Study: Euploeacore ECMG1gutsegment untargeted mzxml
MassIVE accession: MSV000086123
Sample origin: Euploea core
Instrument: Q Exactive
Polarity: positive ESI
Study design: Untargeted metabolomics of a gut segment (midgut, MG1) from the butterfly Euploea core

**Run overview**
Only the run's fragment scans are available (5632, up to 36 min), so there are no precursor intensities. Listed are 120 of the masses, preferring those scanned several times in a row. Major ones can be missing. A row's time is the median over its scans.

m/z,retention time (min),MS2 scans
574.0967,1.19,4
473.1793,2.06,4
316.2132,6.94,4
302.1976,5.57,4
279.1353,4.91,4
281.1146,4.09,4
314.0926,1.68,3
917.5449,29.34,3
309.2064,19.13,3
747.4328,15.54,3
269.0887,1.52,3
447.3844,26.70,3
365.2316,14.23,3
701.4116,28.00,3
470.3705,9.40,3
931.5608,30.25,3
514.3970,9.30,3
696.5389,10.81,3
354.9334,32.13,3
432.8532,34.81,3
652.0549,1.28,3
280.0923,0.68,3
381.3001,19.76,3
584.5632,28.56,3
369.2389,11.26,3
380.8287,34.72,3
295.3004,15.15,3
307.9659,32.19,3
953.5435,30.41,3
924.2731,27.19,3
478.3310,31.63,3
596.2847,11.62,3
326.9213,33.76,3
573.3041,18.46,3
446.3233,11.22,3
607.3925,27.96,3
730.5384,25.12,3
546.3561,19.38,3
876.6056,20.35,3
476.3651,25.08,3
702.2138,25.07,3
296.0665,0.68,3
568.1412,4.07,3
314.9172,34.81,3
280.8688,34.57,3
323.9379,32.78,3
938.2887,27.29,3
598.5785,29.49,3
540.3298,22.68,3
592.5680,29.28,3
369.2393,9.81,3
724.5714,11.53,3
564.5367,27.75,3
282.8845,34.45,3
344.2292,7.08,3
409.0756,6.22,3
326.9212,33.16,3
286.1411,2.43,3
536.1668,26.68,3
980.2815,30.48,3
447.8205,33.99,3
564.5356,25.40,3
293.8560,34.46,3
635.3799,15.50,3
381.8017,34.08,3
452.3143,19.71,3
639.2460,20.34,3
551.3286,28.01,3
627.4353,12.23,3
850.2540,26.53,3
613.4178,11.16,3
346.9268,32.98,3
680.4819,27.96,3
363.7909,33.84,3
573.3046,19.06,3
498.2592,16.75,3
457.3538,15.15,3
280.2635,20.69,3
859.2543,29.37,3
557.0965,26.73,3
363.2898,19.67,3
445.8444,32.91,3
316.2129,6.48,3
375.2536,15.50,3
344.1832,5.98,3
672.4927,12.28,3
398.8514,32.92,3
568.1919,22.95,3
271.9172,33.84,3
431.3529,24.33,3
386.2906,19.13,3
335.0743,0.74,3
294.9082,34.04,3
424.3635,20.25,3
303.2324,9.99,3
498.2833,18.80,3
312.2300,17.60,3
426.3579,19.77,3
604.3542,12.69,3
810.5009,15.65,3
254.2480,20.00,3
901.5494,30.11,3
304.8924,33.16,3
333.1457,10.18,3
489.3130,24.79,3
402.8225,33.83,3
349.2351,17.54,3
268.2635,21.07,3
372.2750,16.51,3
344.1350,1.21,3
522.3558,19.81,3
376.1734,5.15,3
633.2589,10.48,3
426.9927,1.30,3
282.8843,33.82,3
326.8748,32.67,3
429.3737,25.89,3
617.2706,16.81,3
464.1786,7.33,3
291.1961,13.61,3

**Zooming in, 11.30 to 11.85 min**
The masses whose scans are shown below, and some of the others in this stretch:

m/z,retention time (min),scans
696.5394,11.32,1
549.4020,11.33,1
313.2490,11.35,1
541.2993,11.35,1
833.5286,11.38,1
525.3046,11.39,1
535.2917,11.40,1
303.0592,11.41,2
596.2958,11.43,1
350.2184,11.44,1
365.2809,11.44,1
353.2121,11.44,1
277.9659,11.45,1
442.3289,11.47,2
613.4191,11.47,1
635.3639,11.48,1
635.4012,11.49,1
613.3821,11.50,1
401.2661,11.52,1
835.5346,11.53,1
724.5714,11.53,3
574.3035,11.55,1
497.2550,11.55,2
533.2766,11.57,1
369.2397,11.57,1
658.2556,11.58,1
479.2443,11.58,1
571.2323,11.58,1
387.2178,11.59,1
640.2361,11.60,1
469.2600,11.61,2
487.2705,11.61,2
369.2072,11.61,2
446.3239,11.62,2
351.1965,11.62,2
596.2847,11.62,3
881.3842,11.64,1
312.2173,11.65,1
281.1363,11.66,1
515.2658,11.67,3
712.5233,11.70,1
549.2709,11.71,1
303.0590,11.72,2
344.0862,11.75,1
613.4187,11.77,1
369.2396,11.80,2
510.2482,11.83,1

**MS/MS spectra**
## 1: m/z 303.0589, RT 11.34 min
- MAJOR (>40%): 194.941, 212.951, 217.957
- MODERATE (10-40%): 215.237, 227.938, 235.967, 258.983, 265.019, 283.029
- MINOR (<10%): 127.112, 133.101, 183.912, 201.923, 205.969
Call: Unknown.

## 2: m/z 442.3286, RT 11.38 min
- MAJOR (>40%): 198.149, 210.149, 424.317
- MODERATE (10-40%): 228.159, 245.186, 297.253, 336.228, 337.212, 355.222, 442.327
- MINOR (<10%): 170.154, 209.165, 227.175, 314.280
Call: C23H44N3O5+; most likely C23H43N3O5 as [M+H]+. No structure assigned.
Fragment ions: m/z 442.327 C23H44N3O5+ (precursor); m/z 424.317 C23H42N3O4+ (H2O lost); m/z 355.222 C18H31N2O5+ (C5H13N lost); m/z 314.280 C17H36N3O2+ (C6H8O3 lost); m/z 297.253 C17H33N2O2+ (C6H11NO3 lost); m/z 245.186 C12H25N2O3+ (C11H19NO2 lost); m/z 228.159 C12H22NO3+; m/z 227.175 C12H23N2O2+; m/z 210.149 C12H20NO2+; m/z 209.165 C12H21N2O+; m/z 198.149 C11H20NO2+; m/z 170.154 C10H20NO+

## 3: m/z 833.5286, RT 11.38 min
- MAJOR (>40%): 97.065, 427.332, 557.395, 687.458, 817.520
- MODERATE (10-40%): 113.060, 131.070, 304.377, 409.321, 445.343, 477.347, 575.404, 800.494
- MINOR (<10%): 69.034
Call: By mass alone: 113.060 C6H9O2+, 97.065 C6H9O+, 69.034 C4H5O+.

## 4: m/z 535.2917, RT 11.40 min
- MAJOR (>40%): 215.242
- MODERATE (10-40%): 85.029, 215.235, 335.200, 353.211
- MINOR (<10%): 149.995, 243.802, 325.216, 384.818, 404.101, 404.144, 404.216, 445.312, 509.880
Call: By mass alone: 85.029 C4H5O2+.

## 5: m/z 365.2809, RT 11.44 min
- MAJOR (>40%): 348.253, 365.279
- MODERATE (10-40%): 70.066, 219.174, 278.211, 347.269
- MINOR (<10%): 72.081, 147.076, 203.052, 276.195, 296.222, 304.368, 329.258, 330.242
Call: C21H37N2O3+; most likely C21H36N2O3 as [M+H]+. No structure assigned.
Fragment ions: m/z 365.279 C21H37N2O3+ (precursor); m/z 348.253 C21H34NO3+ (NH3 lost); m/z 347.269 C21H35N2O2+ (H2O lost); m/z 330.242 C21H32NO2+ (H2O + NH3 lost); m/z 296.222 C17H30NO3+ (C4H7N lost); m/z 278.211 C17H28NO2+ (C4H9NO lost); m/z 219.174 C15H23O+ (C6H14N2O2 lost); m/z 147.076 C5H11N2O3+; m/z 72.081 C4H10N+; m/z 70.066 C4H8N+

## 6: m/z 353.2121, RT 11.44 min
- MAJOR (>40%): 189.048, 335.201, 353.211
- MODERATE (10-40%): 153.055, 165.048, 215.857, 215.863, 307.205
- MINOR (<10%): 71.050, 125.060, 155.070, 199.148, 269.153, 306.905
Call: Ion formula probably C23H29O3+.
Chance of each structure for C23H28O3 [M+H]+: CC12CCC(=O)C=C1C=CC1C2CCC2(C)C1C1CC1C21CCC(=O)O1: 0.16; CC12CCC3C(CCC4CC(=O)CCC43C)C1=CC=C2C1=CC(=O)OC1: 0.05; not listed: 0.79
Fragment ions: m/z 353.211 C23H29O3+ (precursor); m/z 335.201 C23H27O2+ (H2O lost); m/z 307.205 C22H27O+ (CH2O2 lost); m/z 269.153 C18H21O2+ (C5H8O lost); m/z 199.148 C15H19+ (C8H10O3 lost); m/z 155.070 C8H11O3+ (C15H18 lost); m/z 153.055 C8H9O3+; m/z 125.060 C7H9O2+; m/z 71.050 C4H7O+

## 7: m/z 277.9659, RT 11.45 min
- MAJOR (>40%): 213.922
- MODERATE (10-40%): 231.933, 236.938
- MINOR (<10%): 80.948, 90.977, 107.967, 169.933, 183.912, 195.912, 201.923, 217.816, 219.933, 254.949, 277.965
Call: Likely inorganic or metal-containing ion.

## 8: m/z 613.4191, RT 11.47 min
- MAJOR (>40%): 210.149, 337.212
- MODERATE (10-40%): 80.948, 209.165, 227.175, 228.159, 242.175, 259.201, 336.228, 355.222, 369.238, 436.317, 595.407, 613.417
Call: C31H57N4O8+; most likely C31H56N4O8 as [M+H]+. No structure assigned. Class: Fatty Acyls.
Fragment ions: m/z 613.417 C31H57N4O8+ (precursor); m/z 595.407 C31H55N4O7+ (H2O lost); m/z 436.317 C24H42N3O4+ (C7H15NO4 lost); m/z 369.238 C19H33N2O5+; m/z 355.222 C18H31N2O5+; m/z 337.212 C18H29N2O4+; m/z 336.228 C18H30N3O3+; m/z 259.201 C13H27N2O3+; m/z 242.175 C13H24NO3+; m/z 228.159 C12H22NO3+; m/z 227.175 C12H23N2O2+; m/z 210.149 C12H20NO2+; m/z 209.165 C12H21N2O+

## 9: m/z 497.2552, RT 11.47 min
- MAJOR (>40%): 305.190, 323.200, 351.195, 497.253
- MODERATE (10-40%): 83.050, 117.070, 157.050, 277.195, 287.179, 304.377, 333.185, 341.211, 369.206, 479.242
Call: Ion formula probably C29H37O7+.
Chance of each structure for C29H40O9 [M+H-2H2O]+: calactin, CC1CC(O)C2(O)OC3CC4(C=O)C(CCC5C4CCC4(C)C(C6=CC(=O)OC6)CCC54O)CC3OC2O1: 0.11; not listed: 0.89
Fragment ions: m/z 497.253 C29H37O7+ (precursor); m/z 479.242 C29H35O6+ (H2O lost); m/z 369.206 C23H29O4+ (C6H8O3 lost); m/z 351.195 C23H27O3+ (C6H10O4 lost); m/z 341.211 C22H29O3+ (C7H8O4 lost); m/z 333.185 C23H25O2+ (C6H12O5 lost); m/z 323.200 C22H27O2+ (C7H10O5 lost); m/z 305.190 C22H25O+ (C7H12O6 lost); m/z 287.179 C22H23+; m/z 277.195 C21H25+; m/z 157.050 C7H9O4+; m/z 117.070 C9H9+; m/z 83.050 C5H7O+

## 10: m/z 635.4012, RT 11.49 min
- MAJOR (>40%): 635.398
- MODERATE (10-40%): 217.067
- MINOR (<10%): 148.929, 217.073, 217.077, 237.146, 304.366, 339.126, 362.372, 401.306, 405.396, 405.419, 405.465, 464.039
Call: Elutes with scan 8, and the two masses fit one molecule, C31H56N4O8, as [M+H]+ there and [M+Na]+ here. So this ion is probably C31H56N4NaO8+.
Fragment ions: m/z 635.398 C31H56N4NaO8+ (precursor); m/z 405.396 C25H49N4+; m/z 401.306 C26H41O3+; m/z 217.077 C15H9N2+; m/z 217.067 C4H13N2O8+

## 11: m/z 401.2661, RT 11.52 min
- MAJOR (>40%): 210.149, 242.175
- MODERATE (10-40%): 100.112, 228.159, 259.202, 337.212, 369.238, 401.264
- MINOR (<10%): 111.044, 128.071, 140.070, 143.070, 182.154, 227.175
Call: C20H37N2O6+; most likely C20H36N2O6 as [M+H]+. No structure assigned. Class: Fatty Acyls.
Chance of each structure for C20H36N2O6 [M+H]+: COC(=O)CCCCC(=O)NCCCCCCNC(=O)CCCCC(=O)OC: 0.24; O=C(O)CCCCCC(=O)NCCCCCCNC(=O)CCCCCC(=O)O: 0.03; not listed: 0.73
Fragment ions: m/z 401.264 C20H37N2O6+ (precursor); m/z 369.238 C19H33N2O5+ (CH4O lost); m/z 337.212 C18H29N2O4+; m/z 259.202 C13H27N2O3+ (C7H10O3 lost); m/z 242.175 C13H24NO3+ (C7H13NO3 lost); m/z 228.159 C12H22NO3+ (C8H15NO3 lost); m/z 227.175 C12H23N2O2+ (C8H14O4 lost); m/z 210.149 C12H20NO2+ (C8H17NO4 lost); m/z 100.112 C6H14N+

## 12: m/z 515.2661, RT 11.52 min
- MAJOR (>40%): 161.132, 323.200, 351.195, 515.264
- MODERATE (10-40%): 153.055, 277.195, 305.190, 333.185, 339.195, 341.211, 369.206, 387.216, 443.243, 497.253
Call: Composition C29H39O8+; not identified further.
Chance of each structure for C29H40O9 [M+H-H2O]+: calactin, CC1CC(O)C2(O)OC3CC4(C=O)C(CCC5C4CCC4(C)C(C6=CC(=O)OC6)CCC54O)CC3OC2O1: 0.14; not listed: 0.86
Fragment ions: m/z 515.264 C29H39O8+ (precursor); m/z 497.253 C29H37O7+ (H2O lost); m/z 443.243 C26H35O6+ (C3H4O2 lost); m/z 387.216 C23H31O5+ (C6H8O3 lost); m/z 369.206 C23H29O4+ (C6H10O4 lost); m/z 351.195 C23H27O3+ (C6H12O5 lost); m/z 341.211 C22H29O3+ (C7H10O5 lost); m/z 339.195 C22H27O3+ (C7H12O5 lost); m/z 333.185 C23H25O2+ (C6H14O6 lost); m/z 323.200 C22H27O2+ (C7H12O6 lost); m/z 305.190 C22H25O+; m/z 277.195 C21H25+; m/z 161.132 C12H17+; m/z 153.055 C8H9O3+

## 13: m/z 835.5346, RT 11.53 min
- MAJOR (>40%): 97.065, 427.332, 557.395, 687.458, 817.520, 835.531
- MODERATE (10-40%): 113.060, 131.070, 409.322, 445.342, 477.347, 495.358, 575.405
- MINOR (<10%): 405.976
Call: By mass alone: 131.070 C6H11O3+, 113.060 C6H9O2+, 97.065 C6H9O+.

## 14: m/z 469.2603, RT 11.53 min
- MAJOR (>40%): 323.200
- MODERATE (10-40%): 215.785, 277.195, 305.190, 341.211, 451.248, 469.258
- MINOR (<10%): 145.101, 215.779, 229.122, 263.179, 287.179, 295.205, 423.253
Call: Composition C28H37O6+; not identified further. Class: Steroids and steroid derivatives.
Fragment ions: m/z 469.258 C28H37O6+ (precursor); m/z 451.248 C28H35O5+ (H2O lost); m/z 423.253 C27H35O4+ (CH2O2 lost); m/z 341.211 C22H29O3+ (C6H8O3 lost); m/z 323.200 C22H27O2+ (C6H10O4 lost); m/z 305.190 C22H25O+ (C6H12O5 lost); m/z 295.205 C21H27O+ (C7H10O5 lost); m/z 287.179 C22H23+ (C6H14O6 lost); m/z 277.195 C21H25+ (C7H12O6 lost); m/z 263.179 C20H23+; m/z 229.122 C15H17O2+; m/z 145.101 C11H13+

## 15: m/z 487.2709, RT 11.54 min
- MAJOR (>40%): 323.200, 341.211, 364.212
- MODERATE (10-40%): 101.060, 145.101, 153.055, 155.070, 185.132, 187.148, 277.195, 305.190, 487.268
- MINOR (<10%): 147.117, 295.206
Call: Ion formula probably C28H39O7+.
Fragment ions: m/z 487.268 C28H39O7+ (precursor); m/z 341.211 C22H29O3+ (C6H10O4 lost); m/z 323.200 C22H27O2+ (C6H12O5 lost); m/z 305.190 C22H25O+ (C6H14O6 lost); m/z 295.206 C21H27O+ (C7H12O6 lost); m/z 277.195 C21H25+; m/z 187.148 C14H19+; m/z 185.132 C14H17+; m/z 155.070 C8H11O3+; m/z 153.055 C8H9O3+; m/z 147.117 C11H15+; m/z 145.101 C11H13+; m/z 101.060 C5H9O2+

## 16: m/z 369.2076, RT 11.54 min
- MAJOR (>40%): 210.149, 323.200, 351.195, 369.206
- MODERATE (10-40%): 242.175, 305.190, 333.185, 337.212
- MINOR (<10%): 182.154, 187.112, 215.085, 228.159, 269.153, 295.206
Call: Ion formula probably C23H29O4+.
Fragment ions: m/z 369.206 C23H29O4+ (precursor); m/z 351.195 C23H27O3+ (H2O lost); m/z 333.185 C23H25O2+ (2 H2O lost); m/z 323.200 C22H27O2+ (CH2O2 lost); m/z 305.190 C22H25O+ (CH2O2 + H2O lost); m/z 295.206 C21H27O+ (C2H2O3 lost); m/z 269.153 C18H21O2+ (C5H8O2 lost); m/z 187.112 C13H15O+ (C10H14O3 lost)

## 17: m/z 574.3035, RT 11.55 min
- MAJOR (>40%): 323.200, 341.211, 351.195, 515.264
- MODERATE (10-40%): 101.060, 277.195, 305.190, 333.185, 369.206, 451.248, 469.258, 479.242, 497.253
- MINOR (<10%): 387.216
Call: By mass alone: 101.060 C5H9O2+. Ranked ion formulas (unconfirmed): C31H44NO9+, score 0.23.

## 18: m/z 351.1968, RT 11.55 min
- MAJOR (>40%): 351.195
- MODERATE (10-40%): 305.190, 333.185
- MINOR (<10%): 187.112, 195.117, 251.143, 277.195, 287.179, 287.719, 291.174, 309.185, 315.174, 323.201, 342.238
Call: Composition C23H27O3+; not identified further. May be an in-source fragment.
Fragment ions: m/z 351.195 C23H27O3+ (precursor); m/z 333.185 C23H25O2+ (H2O lost); m/z 323.201 C22H27O2+ (CO lost); m/z 315.174 C23H23O+ (2 H2O lost); m/z 309.185 C21H25O2+ (C2H2O lost); m/z 305.190 C22H25O+ (CH2O2 lost); m/z 291.174 C21H23O+ (C2H4O2 lost); m/z 287.179 C22H23+ (CH2O2 + H2O lost); m/z 277.195 C21H25+ (C2H2O3 lost); m/z 251.143 C18H19O+ (C5H8O2 lost); m/z 195.117 C15H15+ (C8H12O3 lost); m/z 187.112 C13H15O+ (C10H12O2 lost)

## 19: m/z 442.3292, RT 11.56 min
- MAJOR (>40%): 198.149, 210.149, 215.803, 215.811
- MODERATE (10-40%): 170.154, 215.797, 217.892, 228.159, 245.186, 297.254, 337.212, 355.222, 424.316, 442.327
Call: C23H44N3O5+; most likely C23H43N3O5 as [M+H]+. No structure assigned. A better scan would help confirm this.
Fragment ions: m/z 442.327 C23H44N3O5+ (precursor); m/z 424.316 C23H42N3O4+ (H2O lost); m/z 355.222 C18H31N2O5+ (C5H13N lost); m/z 297.254 C17H33N2O2+ (C6H11NO3 lost); m/z 245.186 C12H25N2O3+ (C11H19NO2 lost); m/z 228.159 C12H22NO3+; m/z 210.149 C12H20NO2+; m/z 198.149 C11H20NO2+; m/z 170.154 C10H20NO+

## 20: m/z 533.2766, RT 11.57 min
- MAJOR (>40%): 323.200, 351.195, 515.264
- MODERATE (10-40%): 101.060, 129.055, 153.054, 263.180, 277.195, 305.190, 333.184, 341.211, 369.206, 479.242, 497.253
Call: Tentative: calactin (C29H40O9, [M+H]+), CC1CC(O)C2(O)OC3CC4(C=O)C(CCC5C4CCC4(C)C(C6=CC(=O)OC6)CCC54O)CC3OC2O1, or a close isomer.
Fragment ions: m/z 515.264 C29H39O8+ (H2O lost); m/z 497.253 C29H37O7+ (2 H2O lost); m/z 369.206 C23H29O4+ (C6H12O5 lost); m/z 351.195 C23H27O3+ (C6H14O6 lost); m/z 341.211 C22H29O3+ (C7H12O6 lost); m/z 323.200 C22H27O2+; m/z 305.190 C22H25O+; m/z 277.195 C21H25+; m/z 263.180 C20H23+; m/z 101.060 C5H9O2+

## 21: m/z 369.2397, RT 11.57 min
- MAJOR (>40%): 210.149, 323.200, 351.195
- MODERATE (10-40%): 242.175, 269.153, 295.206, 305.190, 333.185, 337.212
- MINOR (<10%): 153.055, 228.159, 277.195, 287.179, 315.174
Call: Ion formula probably C19H33N2O5+. A better scan would help confirm this.

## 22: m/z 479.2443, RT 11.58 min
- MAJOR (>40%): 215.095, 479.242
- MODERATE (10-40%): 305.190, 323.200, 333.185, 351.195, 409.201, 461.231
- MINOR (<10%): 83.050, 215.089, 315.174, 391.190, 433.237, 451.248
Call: Ion formula probably C29H35O6+.
Fragment ions: m/z 479.242 C29H35O6+ (precursor); m/z 461.231 C29H33O5+ (H2O lost); m/z 451.248 C28H35O5+ (CO lost); m/z 433.237 C28H33O4+ (CH2O2 lost); m/z 409.201 C25H29O5+ (C4H6O lost); m/z 391.190 C25H27O4+ (C4H8O2 lost); m/z 351.195 C23H27O3+ (C6H8O3 lost); m/z 333.185 C23H25O2+ (C6H10O4 lost); m/z 323.200 C22H27O2+ (C7H8O4 lost); m/z 315.174 C23H23O+ (C6H12O5 lost); m/z 305.190 C22H25O+ (C7H10O5 lost); m/z 83.050 C5H7O+

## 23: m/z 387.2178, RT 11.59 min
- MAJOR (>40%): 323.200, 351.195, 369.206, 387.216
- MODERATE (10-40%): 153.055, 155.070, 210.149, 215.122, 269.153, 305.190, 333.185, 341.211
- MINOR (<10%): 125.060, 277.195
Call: Composition C23H31O5+; not identified further. Class: Steroids and steroid derivatives.
Fragment ions: m/z 387.216 C23H31O5+ (precursor); m/z 369.206 C23H29O4+ (H2O lost); m/z 351.195 C23H27O3+ (2 H2O lost); m/z 341.211 C22H29O3+ (CH2O2 lost); m/z 333.185 C23H25O2+ (3 H2O lost); m/z 323.200 C22H27O2+ (CH2O2 + H2O lost); m/z 305.190 C22H25O+; m/z 277.195 C21H25+ (C2H6O5 lost); m/z 269.153 C18H21O2+ (C5H10O3 lost); m/z 155.070 C8H11O3+; m/z 153.055 C8H9O3+; m/z 125.060 C7H9O2+

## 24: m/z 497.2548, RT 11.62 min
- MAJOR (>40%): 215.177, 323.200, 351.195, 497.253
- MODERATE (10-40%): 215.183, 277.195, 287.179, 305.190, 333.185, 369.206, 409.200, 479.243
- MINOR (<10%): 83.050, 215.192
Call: Appears at about the same time as scan 20, and together they fit one molecule, C29H40O9, as [M+H]+ there and [M+H-2H2O]+ here. Likely calactin, CC1CC(O)C2(O)OC3CC4(C=O)C(CCC5C4CCC4(C)C(C6=CC(=O)OC6)CCC54O)CC3OC2O1 (C29H40O9, [M+H-2H2O]+).
Chance of each structure for C29H40O9 [M+H-2H2O]+: calactin, CC1CC(O)C2(O)OC3CC4(C=O)C(CCC5C4CCC4(C)C(C6=CC(=O)OC6)CCC54O)CC3OC2O1: 0.75; CC1CC(O)C2(O)OC3CC4(C=O)C(CCC5C4CCC4(C)C(C6=CCOC6=O)CCC54O)CC3OC2O1: 0.04; CC1CC(O)C2(O)OC3CC4CCC5C(CCC6(C)C(C7=CC(=O)OC7)CCC56O)C4(C=O)CC3OC2O1: 0.04; not listed: 0.17
Fragment ions: m/z 497.253 C29H37O7+ (precursor); m/z 479.243 C29H35O6+ (H2O lost); m/z 409.200 C25H29O5+ (C4H8O2 lost); m/z 369.206 C23H29O4+ (C6H8O3 lost); m/z 351.195 C23H27O3+ (C6H10O4 lost); m/z 333.185 C23H25O2+ (C6H12O5 lost); m/z 323.200 C22H27O2+ (C7H10O5 lost); m/z 305.190 C22H25O+ (C7H12O6 lost); m/z 287.179 C22H23+; m/z 277.195 C21H25+; m/z 83.050 C5H7O+

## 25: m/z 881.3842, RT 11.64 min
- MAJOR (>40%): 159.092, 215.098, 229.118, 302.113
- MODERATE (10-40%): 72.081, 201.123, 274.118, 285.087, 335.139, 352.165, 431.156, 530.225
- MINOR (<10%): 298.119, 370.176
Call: Ion formula probably C45H53N8O11+.
Chance of each structure: CC(NC(=O)C(CC(=O)O)NC(=O)C(Cc1c[nH]c2ccccc12)NC(=O)C(Cc1ccccc1)NC(=O)C(Cc1ccc(O)cc1)NC(=O)C(N)Cc1ccc(O)cc1)C(=O)O as [M+NH4]+: 0.15; CC(C)C(NC(=O)C(Cc1ccccc1)NC(=O)C(Cc1c[nH]c2ccccc12)NC(=O)C(CC(=O)O)NC(=O)C(N)CCC(=O)O)C(=O)NC(Cc1c[nH]c2ccccc12)C(=O)O as [M+H]+ (in silico): 0.03; not listed: 0.82
Fragment ions: m/z 530.225 C25H32N5O8+; m/z 352.165 C20H22N3O3+; m/z 335.139 C20H19N2O3+; m/z 302.113 C15H16N3O4+; m/z 298.119 C16H16N3O3+; m/z 285.087 C15H13N2O4+; m/z 274.118 C14H16N3O3+; m/z 229.118 C10H17N2O4+; m/z 215.098 C4H15N4O6+; m/z 201.123 C9H17N2O3+; m/z 159.092 C10H11N2+; m/z 72.081 C4H10N+

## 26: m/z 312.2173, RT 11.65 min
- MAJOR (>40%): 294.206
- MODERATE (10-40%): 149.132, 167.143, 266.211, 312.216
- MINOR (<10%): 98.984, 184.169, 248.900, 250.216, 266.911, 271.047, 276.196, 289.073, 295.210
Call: Composition C17H30NO4+; not identified further.
Fragment ions: m/z 312.216 C17H30NO4+ (precursor); m/z 294.206 C17H28NO3+ (H2O lost); m/z 266.211 C16H28NO2+ (CH2O2 lost); m/z 184.169 C11H22NO+ (C6H8O3 lost); m/z 167.143 C11H19O+ (C6H11NO3 lost); m/z 149.132 C11H17+ (C6H13NO4 lost)

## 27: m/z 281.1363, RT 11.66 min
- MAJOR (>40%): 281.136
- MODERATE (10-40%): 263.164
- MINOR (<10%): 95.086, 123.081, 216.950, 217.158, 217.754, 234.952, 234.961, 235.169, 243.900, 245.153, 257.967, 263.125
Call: Neutral losses: H2O to 263.125. By mass alone: 123.081 C8H11O+, 95.086 C7H11+.

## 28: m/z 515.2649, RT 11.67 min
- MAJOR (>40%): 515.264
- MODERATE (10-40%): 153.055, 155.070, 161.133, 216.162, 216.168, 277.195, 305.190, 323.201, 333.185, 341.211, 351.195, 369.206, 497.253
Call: Composition C29H39O8+; not identified further.
Chance of each structure for C29H40O9 [M+H-H2O]+: calactin, CC1CC(O)C2(O)OC3CC4(C=O)C(CCC5C4CCC4(C)C(C6=CC(=O)OC6)CCC54O)CC3OC2O1: 0.14; not listed: 0.86
Fragment ions: m/z 515.264 C29H39O8+ (precursor); m/z 497.253 C29H37O7+ (H2O lost); m/z 369.206 C23H29O4+ (C6H10O4 lost); m/z 351.195 C23H27O3+ (C6H12O5 lost); m/z 341.211 C22H29O3+ (C7H10O5 lost); m/z 333.185 C23H25O2+ (C6H14O6 lost); m/z 323.201 C22H27O2+ (C7H12O6 lost); m/z 305.190 C22H25O+; m/z 277.195 C21H25+; m/z 161.133 C12H17+; m/z 155.070 C8H11O3+; m/z 153.055 C8H9O3+

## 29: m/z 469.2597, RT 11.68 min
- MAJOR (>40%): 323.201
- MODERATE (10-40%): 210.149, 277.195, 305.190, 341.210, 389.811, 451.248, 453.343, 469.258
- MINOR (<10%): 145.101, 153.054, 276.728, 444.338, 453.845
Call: Composition C28H37O6+; not identified further.
Fragment ions: m/z 469.258 C28H37O6+ (precursor); m/z 451.248 C28H35O5+ (H2O lost); m/z 341.210 C22H29O3+ (C6H8O3 lost); m/z 323.201 C22H27O2+ (C6H10O4 lost); m/z 305.190 C22H25O+ (C6H12O5 lost); m/z 277.195 C21H25+ (C7H12O6 lost); m/z 153.054 C8H9O3+; m/z 145.101 C11H13+

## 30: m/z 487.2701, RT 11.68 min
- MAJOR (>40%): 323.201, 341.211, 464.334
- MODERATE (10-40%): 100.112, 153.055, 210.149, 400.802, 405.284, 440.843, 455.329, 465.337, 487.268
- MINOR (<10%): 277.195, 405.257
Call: Ion formula probably C28H39O7+. Some main peaks are unassigned, so the spectrum may be mixed.

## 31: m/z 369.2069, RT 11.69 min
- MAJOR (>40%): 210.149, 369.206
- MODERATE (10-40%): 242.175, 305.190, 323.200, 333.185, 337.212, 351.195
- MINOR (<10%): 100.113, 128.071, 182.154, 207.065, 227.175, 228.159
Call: Ion formula probably C23H29O4+. May be an in-source fragment. Some main peaks are unassigned, so the spectrum may be mixed.

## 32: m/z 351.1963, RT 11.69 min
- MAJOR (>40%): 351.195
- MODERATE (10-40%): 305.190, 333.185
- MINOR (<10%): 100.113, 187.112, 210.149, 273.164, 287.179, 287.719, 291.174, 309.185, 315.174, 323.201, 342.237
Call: Composition C23H27O3+; not identified further. May be an in-source fragment.
Fragment ions: m/z 351.195 C23H27O3+ (precursor); m/z 333.185 C23H25O2+ (H2O lost); m/z 323.201 C22H27O2+ (CO lost); m/z 315.174 C23H23O+ (2 H2O lost); m/z 309.185 C21H25O2+ (C2H2O lost); m/z 305.190 C22H25O+ (CH2O2 lost); m/z 291.174 C21H23O+ (C2H4O2 lost); m/z 287.179 C22H23+ (CH2O2 + H2O lost); m/z 273.164 C21H21+ (C2H6O3 lost); m/z 187.112 C13H15O+ (C10H12O2 lost)

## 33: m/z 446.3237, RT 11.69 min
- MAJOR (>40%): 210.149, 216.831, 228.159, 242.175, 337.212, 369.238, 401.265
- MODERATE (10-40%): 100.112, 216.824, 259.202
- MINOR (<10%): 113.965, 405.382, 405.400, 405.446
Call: Neutral losses: C2H7N to 401.265. By mass alone: 100.112 C6H14N+.

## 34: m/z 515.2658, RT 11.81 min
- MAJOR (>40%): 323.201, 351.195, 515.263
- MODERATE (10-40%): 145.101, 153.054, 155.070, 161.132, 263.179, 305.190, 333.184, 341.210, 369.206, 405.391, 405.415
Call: Composition C29H39O8+; not identified further. Class: Steroids and steroid derivatives.
Chance of each structure for C29H40O9 [M+H-H2O]+: calactin, CC1CC(O)C2(O)OC3CC4(C=O)C(CCC5C4CCC4(C)C(C6=CC(=O)OC6)CCC54O)CC3OC2O1: 0.21; not listed: 0.79
Fragment ions: m/z 515.263 C29H39O8+ (precursor); m/z 369.206 C23H29O4+ (C6H10O4 lost); m/z 351.195 C23H27O3+ (C6H12O5 lost); m/z 341.210 C22H29O3+ (C7H10O5 lost); m/z 333.184 C23H25O2+ (C6H14O6 lost); m/z 323.201 C22H27O2+ (C7H12O6 lost); m/z 305.190 C22H25O+; m/z 263.179 C20H23+; m/z 161.132 C12H17+; m/z 155.070 C8H11O3+; m/z 153.054 C8H9O3+; m/z 145.101 C11H13+

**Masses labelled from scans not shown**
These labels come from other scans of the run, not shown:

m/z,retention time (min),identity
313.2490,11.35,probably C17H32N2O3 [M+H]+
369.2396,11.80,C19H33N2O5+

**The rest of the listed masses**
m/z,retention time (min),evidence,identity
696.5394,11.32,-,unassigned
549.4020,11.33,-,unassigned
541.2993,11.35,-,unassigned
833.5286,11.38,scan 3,unassigned
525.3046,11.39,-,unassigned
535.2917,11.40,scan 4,unassigned
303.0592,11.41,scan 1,unassigned
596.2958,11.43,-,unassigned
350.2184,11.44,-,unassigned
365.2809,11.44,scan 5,probably C21H36N2O3 [M+H]+
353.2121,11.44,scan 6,tentatively C23H29O3+
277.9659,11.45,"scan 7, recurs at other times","probably an inorganic or metal-containing ion (perhaps background, or a peak's tail)"
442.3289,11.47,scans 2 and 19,probably C23H43N3O5 [M+H]+
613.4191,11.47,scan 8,probably C31H56N4O8 [M+H]+
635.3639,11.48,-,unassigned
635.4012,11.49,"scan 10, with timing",probably [M+Na]+ of the molecule that gives 613.4191 (C31H56N4O8)
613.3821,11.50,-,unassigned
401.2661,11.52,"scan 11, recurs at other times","probably C20H36N2O6 [M+H]+ (perhaps background, or a peak's tail)"
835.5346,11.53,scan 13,unassigned
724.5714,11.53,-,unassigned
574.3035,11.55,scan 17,unassigned
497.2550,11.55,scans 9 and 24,"likely calactin, C29H40O9 [M+H-2H2O]+"
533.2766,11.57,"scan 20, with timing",probably [M+H]+ of the molecule that gives 497.2550 (likely calactin)
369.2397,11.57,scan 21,tentatively C19H33N2O5+
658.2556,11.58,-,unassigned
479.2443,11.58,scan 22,tentatively C29H35O6+
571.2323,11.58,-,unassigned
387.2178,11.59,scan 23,C23H31O5+
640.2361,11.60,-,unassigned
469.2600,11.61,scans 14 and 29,C28H37O6+
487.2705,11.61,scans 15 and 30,tentatively C28H39O7+
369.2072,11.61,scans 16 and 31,tentatively C23H29O4+
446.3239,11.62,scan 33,unassigned
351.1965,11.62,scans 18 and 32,C23H27O3+
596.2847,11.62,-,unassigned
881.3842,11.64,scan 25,tentatively C45H53N8O11+
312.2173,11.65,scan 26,C17H30NO4+
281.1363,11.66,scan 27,unassigned
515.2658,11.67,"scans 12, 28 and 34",C29H39O8+
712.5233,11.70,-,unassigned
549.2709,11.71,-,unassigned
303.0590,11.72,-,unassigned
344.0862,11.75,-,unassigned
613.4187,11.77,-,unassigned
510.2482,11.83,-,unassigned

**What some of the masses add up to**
- At 11.47 min, 2 masses probably come from one molecule, C31H56N4O8: 613.4191 [M+H]+ and 635.4012 [M+Na]+.
- At 11.55 min, 2 masses probably come from one molecule, likely calactin (C29H40O9): 497.2550 [M+H-2H2O]+ and 533.2766 [M+H]+.